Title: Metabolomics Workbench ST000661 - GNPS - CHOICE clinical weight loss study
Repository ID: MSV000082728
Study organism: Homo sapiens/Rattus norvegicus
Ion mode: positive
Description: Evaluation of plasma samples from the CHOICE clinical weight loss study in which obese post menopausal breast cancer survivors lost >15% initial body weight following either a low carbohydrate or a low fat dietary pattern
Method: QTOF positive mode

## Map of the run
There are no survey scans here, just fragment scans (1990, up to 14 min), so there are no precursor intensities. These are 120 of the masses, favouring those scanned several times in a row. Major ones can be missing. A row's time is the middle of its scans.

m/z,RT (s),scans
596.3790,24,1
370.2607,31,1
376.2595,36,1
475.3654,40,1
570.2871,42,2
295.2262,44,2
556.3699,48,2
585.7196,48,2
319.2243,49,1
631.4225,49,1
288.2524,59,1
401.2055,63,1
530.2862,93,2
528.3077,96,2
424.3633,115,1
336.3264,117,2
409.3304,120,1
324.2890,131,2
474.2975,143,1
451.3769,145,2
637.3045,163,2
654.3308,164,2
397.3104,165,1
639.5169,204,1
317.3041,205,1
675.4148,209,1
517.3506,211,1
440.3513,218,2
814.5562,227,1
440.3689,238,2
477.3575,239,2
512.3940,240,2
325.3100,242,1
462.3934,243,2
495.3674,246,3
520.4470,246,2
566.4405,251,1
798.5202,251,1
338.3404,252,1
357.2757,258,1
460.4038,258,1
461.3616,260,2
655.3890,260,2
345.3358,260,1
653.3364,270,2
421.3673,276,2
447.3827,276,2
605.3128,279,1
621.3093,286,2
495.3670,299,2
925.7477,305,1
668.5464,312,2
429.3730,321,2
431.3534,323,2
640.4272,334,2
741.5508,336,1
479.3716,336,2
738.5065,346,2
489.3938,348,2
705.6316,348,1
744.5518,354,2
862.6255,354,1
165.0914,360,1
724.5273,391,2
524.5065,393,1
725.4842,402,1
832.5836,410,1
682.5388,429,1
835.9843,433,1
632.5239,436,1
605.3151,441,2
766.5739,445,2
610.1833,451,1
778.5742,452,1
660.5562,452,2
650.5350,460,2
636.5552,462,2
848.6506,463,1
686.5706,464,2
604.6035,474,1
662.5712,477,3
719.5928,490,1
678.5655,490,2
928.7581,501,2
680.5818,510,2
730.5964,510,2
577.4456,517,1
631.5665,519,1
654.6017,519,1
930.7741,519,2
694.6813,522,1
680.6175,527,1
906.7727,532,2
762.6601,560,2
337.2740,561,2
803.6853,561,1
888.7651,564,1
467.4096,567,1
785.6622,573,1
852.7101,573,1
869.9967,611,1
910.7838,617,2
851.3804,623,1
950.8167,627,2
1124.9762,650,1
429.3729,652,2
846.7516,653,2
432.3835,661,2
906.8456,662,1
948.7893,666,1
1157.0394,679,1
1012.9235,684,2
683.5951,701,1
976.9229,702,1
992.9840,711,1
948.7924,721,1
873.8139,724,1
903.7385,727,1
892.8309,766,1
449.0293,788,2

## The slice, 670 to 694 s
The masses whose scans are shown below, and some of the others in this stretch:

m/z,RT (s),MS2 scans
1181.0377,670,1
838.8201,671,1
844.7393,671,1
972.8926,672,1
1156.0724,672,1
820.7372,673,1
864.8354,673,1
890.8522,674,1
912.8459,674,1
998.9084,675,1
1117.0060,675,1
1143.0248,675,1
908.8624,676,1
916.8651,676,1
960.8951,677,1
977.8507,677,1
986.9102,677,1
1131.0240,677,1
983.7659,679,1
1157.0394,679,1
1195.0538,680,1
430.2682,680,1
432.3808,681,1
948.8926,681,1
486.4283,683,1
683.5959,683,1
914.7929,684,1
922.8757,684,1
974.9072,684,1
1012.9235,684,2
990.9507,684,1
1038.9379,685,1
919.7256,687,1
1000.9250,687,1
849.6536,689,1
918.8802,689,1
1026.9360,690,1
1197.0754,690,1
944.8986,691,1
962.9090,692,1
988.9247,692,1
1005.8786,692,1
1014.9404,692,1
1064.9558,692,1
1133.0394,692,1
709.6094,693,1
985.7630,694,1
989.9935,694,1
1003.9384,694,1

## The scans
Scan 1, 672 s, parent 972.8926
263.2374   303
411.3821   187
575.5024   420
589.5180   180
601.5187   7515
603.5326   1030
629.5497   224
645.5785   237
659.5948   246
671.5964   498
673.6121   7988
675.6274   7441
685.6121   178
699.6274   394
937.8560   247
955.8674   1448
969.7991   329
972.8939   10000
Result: Lipid: TG 59:3 (C62H114O6, [M+NH4]+). Only the total of carbons and double bonds is known.
Peaks: 972.8939 = C62H118NO6+ precursor | 955.8674 = C62H115O6+ (loss of NH3) | 699.6274 = C46H83O4+ | 675.6274 = C44H83O4+ | 673.6121 = C44H81O4+ | 671.5964 = C44H79O4+ | 603.5326 = C39H71O4+ | 601.5187 = C39H69O4+ | 575.5024 = C37H67O4+

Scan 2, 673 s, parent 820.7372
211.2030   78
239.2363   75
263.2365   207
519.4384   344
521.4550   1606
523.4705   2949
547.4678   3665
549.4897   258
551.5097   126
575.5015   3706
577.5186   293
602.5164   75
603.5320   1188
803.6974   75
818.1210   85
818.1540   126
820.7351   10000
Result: triacylglycerol; TG 48:2; C51H94O6; [M+NH4]+.
Peaks: 820.7351 = C51H98NO6+ precursor | 577.5186 = C37H69O4+ | 575.5015 = C37H67O4+ | 549.4897 = C35H65O4+ | 523.4705 = C33H63O4+ | 521.4550 = C33H61O4+ | 263.2365 = C18H31O+

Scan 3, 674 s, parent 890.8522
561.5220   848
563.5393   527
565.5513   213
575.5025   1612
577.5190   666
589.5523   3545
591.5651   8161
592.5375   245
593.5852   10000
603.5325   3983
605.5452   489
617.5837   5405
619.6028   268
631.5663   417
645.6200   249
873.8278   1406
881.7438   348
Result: Tentative composition C57H112NO5+. This ion alone may not settle the call.

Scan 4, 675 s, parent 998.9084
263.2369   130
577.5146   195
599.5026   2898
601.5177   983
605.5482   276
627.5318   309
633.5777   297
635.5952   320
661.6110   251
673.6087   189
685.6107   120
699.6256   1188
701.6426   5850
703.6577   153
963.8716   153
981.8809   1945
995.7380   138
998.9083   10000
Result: Level 3: TG 61:4 | C64H116O6 | [M+NH4]+.
Peaks: 998.9083 = C64H120NO6+ precursor | 981.8809 = C64H117O6+ (loss of NH3) | 701.6426 = C46H85O4+ | 661.6110 = C43H81O4+ | 635.5952 = C41H79O4+ | 605.5482 = C39H73O4+ | 601.5177 = C39H69O4+ | 599.5026 = C39H67O4+

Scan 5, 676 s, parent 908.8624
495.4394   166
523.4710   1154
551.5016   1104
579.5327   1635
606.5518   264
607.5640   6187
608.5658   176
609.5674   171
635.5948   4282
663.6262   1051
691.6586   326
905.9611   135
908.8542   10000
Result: [M+NH4]+ of TG 54:0, C57H110O6 (rule-based lipid annotation). Only the total of carbons and double bonds is known.
Peaks: 691.6586 = C45H87O4+ | 663.6262 = C43H83O4+ | 635.5948 = C41H79O4+ | 607.5640 = C39H75O4+ | 579.5327 = C37H71O4+ | 551.5016 = C35H67O4+ | 523.4710 = C33H63O4+

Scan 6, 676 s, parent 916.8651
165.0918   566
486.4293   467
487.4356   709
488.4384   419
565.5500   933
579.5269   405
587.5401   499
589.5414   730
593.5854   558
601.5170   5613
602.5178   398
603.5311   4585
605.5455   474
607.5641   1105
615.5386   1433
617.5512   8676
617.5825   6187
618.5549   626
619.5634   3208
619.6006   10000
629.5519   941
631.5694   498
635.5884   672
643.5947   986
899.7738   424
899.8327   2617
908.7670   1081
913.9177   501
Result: The ion is C59H114NO5+. A better scan would help confirm this.

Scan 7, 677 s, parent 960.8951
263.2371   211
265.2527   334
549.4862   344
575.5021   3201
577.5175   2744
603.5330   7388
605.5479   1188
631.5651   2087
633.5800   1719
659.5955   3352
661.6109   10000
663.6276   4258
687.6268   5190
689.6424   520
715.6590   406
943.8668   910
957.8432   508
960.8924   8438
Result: triacylglycerol; TG 58:2; C61H114O6; [M+NH4]+.
Peaks: 960.8924 = C61H118NO6+ precursor | 943.8668 = C61H115O6+ (loss of NH3) | 715.6590 = C47H87O4+ | 689.6424 = C45H85O4+ | 687.6268 = C45H83O4+ | 663.6276 = C43H83O4+ | 661.6109 = C43H81O4+ | 659.5955 = C43H79O4+ | 633.5800 = C41H77O4+ | 631.5651 = C41H75O4+ | 605.5479 = C39H73O4+ | 603.5330 = C39H71O4+ | 577.5175 = C37H69O4+ | 575.5021 = C37H67O4+

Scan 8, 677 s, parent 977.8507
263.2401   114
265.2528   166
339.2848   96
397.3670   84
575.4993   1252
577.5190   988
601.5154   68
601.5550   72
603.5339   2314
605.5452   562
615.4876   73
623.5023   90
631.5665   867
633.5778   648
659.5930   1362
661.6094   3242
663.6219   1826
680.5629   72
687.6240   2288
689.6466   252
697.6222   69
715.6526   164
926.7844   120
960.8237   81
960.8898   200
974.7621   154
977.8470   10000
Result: Comes out with scan 1, and the two masses fit one molecule, C62H114O6, as [M+NH4]+ there and [M+Na]+ here. That would make the ion C62H114NaO6+.
Peaks: 977.8470 = C62H114NaO6+ precursor | 687.6240 = C43H84NaO4+ | 661.6094 = C41H82NaO4+ | 659.5930 = C41H80NaO4+ | 633.5778 = C39H78NaO4+ | 575.4993 = C35H68NaO4+ | 265.2528 = C18H33O+

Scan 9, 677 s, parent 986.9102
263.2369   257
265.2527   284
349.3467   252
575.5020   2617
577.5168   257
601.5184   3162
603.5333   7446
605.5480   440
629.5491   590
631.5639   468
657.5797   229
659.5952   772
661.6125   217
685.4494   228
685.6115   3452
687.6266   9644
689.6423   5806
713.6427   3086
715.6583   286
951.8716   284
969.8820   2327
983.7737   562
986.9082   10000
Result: Lipid: TG 60:3 (C63H116O6, [M+NH4]+).
Peaks: 986.9082 = C63H120NO6+ precursor | 969.8820 = C63H117O6+ (loss of NH3) | 713.6427 = C47H85O4+ | 689.6423 = C45H85O4+ | 687.6266 = C45H83O4+ | 685.6115 = C45H81O4+ | 659.5952 = C43H79O4+ | 631.5639 = C41H75O4+ | 629.5491 = C41H73O4+ | 605.5480 = C39H73O4+ | 603.5333 = C39H71O4+ | 601.5184 = C39H69O4+ | 575.5020 = C37H67O4+

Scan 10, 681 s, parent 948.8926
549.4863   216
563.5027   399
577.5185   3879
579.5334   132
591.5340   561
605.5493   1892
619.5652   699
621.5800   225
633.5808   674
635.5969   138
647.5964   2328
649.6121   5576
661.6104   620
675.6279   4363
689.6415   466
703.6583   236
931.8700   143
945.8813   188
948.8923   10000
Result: Lipid: TG 57:1 (C60H114O6, [M+NH4]+).
Peaks: 948.8923 = C60H118NO6+ precursor | 703.6583 = C46H87O4+ | 689.6415 = C45H85O4+ | 675.6279 = C44H83O4+ | 661.6104 = C43H81O4+ | 649.6121 = C42H81O4+ | 647.5964 = C42H79O4+ | 633.5808 = C41H77O4+ | 621.5800 = C40H77O4+ | 619.5652 = C40H75O4+ | 605.5493 = C39H73O4+ | 591.5340 = C38H71O4+ | 577.5185 = C37H69O4+ | 563.5027 = C36H67O4+

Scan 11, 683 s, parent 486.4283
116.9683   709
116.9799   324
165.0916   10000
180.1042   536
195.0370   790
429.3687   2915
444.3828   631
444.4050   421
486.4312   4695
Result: Tentative composition C32H56NO2+. A better scan would help confirm this.
Peaks: 486.4312 = C32H56NO2+ precursor | 444.3828 = C29H50NO2+ (loss of C3H6) | 165.0916 = C10H13O2+

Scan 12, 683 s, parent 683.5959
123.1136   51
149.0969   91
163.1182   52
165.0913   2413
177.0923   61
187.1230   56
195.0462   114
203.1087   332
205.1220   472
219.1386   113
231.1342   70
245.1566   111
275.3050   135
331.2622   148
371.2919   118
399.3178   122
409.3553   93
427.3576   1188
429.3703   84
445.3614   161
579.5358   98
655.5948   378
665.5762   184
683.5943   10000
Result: Tentative composition C45H79O4+.
Peaks: 683.5943 = C45H79O4+ precursor | 579.5358 = C37H71O4+ | 427.3576 = C29H47O2+ | 331.2622 = C22H35O2+ | 219.1386 = C14H19O2+ | 205.1220 = C13H17O2+ | 165.0913 = C10H13O2+

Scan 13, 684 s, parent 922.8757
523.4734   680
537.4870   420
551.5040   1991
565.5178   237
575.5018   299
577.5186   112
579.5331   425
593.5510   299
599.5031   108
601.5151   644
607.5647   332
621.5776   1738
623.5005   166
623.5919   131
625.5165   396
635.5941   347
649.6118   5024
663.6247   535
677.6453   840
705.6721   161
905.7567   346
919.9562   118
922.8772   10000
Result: triacylglycerol; TG 55:0; C58H112O6; [M+NH4]+.
Peaks: 922.8772 = C58H116NO6+ precursor | 677.6453 = C44H85O4+ | 649.6118 = C42H81O4+ | 607.5647 = C39H75O4+ | 593.5510 = C38H73O4+ | 579.5331 = C37H71O4+ | 565.5178 = C36H69O4+ | 551.5040 = C35H67O4+ | 537.4870 = C34H65O4+ | 523.4734 = C33H63O4+

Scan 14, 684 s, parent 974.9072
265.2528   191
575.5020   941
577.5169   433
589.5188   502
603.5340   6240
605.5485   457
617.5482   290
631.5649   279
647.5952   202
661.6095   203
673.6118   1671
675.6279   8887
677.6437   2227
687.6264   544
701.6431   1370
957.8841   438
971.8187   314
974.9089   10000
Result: Level 3: TG 59:2 | C62H116O6 | [M+NH4]+.
Peaks: 974.9089 = C62H120NO6+ precursor | 957.8841 = C62H117O6+ (loss of NH3) | 701.6431 = C46H85O4+ | 687.6264 = C45H83O4+ | 677.6437 = C44H85O4+ | 675.6279 = C44H83O4+ | 673.6118 = C44H81O4+ | 605.5485 = C39H73O4+ | 603.5340 = C39H71O4+ | 589.5188 = C38H69O4+ | 577.5169 = C37H69O4+ | 575.5020 = C37H67O4+

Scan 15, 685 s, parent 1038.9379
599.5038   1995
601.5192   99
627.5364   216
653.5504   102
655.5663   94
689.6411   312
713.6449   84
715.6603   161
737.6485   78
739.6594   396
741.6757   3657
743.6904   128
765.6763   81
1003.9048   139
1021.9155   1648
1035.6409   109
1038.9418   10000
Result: C67H124NO6+; most likely C67H120O6 as [M+NH4]+. No structure assigned. Class: Glycerolipids.
Peaks: 1038.9418 = C67H124NO6+ precursor | 1021.9155 = C67H121O6+ (loss of NH3) | 741.6757 = C49H89O4+ | 739.6594 = C49H87O4+ | 715.6603 = C47H87O4+ | 627.5364 = C41H71O4+ | 599.5038 = C39H67O4+

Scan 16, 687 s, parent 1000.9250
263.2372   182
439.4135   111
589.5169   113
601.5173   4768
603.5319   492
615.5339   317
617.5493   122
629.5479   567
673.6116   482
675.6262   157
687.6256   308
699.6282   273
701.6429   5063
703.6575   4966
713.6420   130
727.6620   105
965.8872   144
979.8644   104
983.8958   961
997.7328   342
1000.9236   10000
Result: Lipid: TG 61:3 (C64H118O6, [M+NH4]+).
Peaks: 1000.9236 = C64H122NO6+ precursor | 703.6575 = C46H87O4+ | 701.6429 = C46H85O4+ | 699.6282 = C46H83O4+ | 673.6116 = C44H81O4+ | 629.5479 = C41H73O4+ | 615.5339 = C40H71O4+ | 601.5173 = C39H69O4+

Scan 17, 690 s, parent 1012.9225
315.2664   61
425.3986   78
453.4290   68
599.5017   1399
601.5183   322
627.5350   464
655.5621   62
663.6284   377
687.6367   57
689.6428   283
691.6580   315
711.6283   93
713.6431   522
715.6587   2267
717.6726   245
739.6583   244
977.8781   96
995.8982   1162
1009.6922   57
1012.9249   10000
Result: triacylglycerol; TG 62:4; C65H118O6; [M+NH4]+.
Peaks: 1012.9249 = C65H122NO6+ precursor | 995.8982 = C65H119O6+ (loss of NH3) | 739.6583 = C49H87O4+ | 717.6726 = C47H89O4+ | 715.6587 = C47H87O4+ | 713.6431 = C47H85O4+ | 711.6283 = C47H83O4+ | 691.6580 = C45H87O4+ | 689.6428 = C45H85O4+ | 663.6284 = C43H83O4+ | 627.5350 = C41H71O4+ | 601.5183 = C39H69O4+ | 599.5017 = C39H67O4+

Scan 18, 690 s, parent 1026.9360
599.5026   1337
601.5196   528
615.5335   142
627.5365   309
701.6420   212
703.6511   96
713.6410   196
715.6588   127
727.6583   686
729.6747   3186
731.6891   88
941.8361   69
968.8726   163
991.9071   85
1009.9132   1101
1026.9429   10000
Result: C66H124NO6+; most likely C66H120O6 as [M+NH4]+. No structure assigned. Class: Glycerolipids.
Peaks: 1026.9429 = C66H124NO6+ precursor | 1009.9132 = C66H121O6+ (loss of NH3) | 729.6747 = C48H89O4+ | 727.6583 = C48H87O4+ | 701.6420 = C46H85O4+ | 627.5365 = C41H71O4+ | 615.5335 = C40H71O4+ | 601.5196 = C39H69O4+ | 599.5026 = C39H67O4+

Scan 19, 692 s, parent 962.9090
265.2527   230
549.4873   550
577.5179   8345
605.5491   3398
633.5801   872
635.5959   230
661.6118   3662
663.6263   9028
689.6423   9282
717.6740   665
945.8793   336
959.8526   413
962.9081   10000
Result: Lipid: TG 58:1 (C61H116O6, [M+NH4]+).
Peaks: 962.9081 = C61H120NO6+ precursor | 717.6740 = C47H89O4+ | 689.6423 = C45H85O4+ | 663.6263 = C43H83O4+ | 661.6118 = C43H81O4+ | 633.5801 = C41H77O4+ | 605.5491 = C39H73O4+ | 577.5179 = C37H69O4+ | 549.4873 = C35H65O4+

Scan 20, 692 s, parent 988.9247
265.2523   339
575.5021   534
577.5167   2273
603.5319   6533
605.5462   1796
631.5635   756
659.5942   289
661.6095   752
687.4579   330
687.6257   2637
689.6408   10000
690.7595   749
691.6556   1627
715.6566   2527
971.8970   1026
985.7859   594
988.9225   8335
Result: triacylglycerol; TG 60:2; C63H118O6; [M+NH4]+.
Peaks: 988.9225 = C63H122NO6+ precursor | 971.8970 = C63H119O6+ (loss of NH3) | 631.5635 = C41H75O4+ | 577.5167 = C37H69O4+ | 575.5021 = C37H67O4+

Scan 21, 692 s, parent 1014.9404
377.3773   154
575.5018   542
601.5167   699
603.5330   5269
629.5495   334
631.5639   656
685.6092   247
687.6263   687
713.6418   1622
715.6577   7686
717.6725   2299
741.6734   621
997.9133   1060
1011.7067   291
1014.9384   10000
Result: [M+NH4]+ of TG 62:3, C65H120O6 (rule-based lipid annotation).
Peaks: 1014.9384 = C65H124NO6+ precursor | 997.9133 = C65H121O6+ (loss of NH3) | 741.6734 = C49H89O4+ | 715.6577 = C47H87O4+ | 713.6418 = C47H85O4+ | 687.6263 = C45H83O4+ | 631.5639 = C41H75O4+ | 629.5495 = C41H73O4+ | 603.5330 = C39H71O4+ | 601.5167 = C39H69O4+ | 575.5018 = C37H67O4+

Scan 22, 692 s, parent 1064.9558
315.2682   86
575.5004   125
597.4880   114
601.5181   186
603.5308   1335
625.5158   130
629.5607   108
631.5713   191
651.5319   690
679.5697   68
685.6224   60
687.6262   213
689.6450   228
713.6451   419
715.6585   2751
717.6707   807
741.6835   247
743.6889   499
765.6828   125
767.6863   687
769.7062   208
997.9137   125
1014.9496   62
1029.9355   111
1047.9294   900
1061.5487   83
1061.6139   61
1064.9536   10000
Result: C69H126NO6+; most likely C69H122O6 as [M+NH4]+. No structure assigned. A better scan would help confirm this.
Peaks: 1064.9536 = C69H126NO6+ precursor | 1047.9294 = C69H123O6+ (loss of NH3) | 997.9137 = C65H121O6+ (loss of C4H5N) | 769.7062 = C51H93O4+ | 743.6889 = C49H91O4+ | 715.6585 = C47H87O4+ | 713.6451 = C47H85O4+ | 689.6450 = C45H85O4+ | 687.6262 = C45H83O4+ | 601.5181 = C39H69O4+ | 597.4880 = C39H65O4+

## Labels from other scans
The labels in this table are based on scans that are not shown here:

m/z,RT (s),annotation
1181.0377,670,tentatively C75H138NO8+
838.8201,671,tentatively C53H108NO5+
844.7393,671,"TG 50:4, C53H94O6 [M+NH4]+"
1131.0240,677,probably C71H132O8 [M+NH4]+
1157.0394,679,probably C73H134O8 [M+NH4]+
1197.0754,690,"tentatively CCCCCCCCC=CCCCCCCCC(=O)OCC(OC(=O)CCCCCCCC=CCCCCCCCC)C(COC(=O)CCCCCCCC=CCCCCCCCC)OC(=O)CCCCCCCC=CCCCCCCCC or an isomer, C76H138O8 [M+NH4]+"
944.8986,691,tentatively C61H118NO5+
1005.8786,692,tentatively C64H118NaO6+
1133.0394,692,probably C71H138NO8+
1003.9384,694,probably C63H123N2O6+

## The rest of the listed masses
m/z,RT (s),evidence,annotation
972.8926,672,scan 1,"TG 59:3, C62H114O6 [M+NH4]+"
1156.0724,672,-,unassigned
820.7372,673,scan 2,"TG 48:2, C51H94O6 [M+NH4]+"
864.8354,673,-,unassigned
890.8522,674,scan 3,tentatively C57H112NO5+
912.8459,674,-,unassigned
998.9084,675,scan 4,"TG 61:4, C64H116O6 [M+NH4]+"
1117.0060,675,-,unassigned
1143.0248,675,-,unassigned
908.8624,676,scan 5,"TG 54:0, C57H110O6 [M+NH4]+"
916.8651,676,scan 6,probably C59H114NO5+
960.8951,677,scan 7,"TG 58:2, C61H114O6 [M+NH4]+"
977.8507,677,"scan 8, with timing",probably [M+Na]+ of the molecule that gives 972.8926 (TG 59:3)
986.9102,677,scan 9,"TG 60:3, C63H116O6 [M+NH4]+"
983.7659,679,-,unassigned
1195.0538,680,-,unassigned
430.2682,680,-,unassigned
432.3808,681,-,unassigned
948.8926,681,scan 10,"TG 57:1, C60H114O6 [M+NH4]+"
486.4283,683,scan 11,tentatively C32H56NO2+
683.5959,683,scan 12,tentatively C45H79O4+
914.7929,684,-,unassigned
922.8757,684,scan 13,"TG 55:0, C58H112O6 [M+NH4]+"
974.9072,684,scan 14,"TG 59:2, C62H116O6 [M+NH4]+"
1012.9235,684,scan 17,"TG 62:4, C65H118O6 [M+NH4]+"
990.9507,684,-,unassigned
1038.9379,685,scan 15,probably C67H120O6 [M+NH4]+
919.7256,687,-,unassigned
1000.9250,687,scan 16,"TG 61:3, C64H118O6 [M+NH4]+"
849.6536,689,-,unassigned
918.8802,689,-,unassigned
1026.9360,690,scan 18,probably C66H120O6 [M+NH4]+
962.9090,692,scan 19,"TG 58:1, C61H116O6 [M+NH4]+"
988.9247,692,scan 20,"TG 60:2, C63H118O6 [M+NH4]+"
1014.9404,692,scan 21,"TG 62:3, C65H120O6 [M+NH4]+"
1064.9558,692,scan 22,probably C69H122O6 [M+NH4]+
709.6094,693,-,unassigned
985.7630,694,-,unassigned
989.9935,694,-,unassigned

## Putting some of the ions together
- At 672 s, 2 masses probably come from one molecule, TG 59:3 (C62H114O6): 972.8926 [M+NH4]+ and 977.8507 [M+Na]+.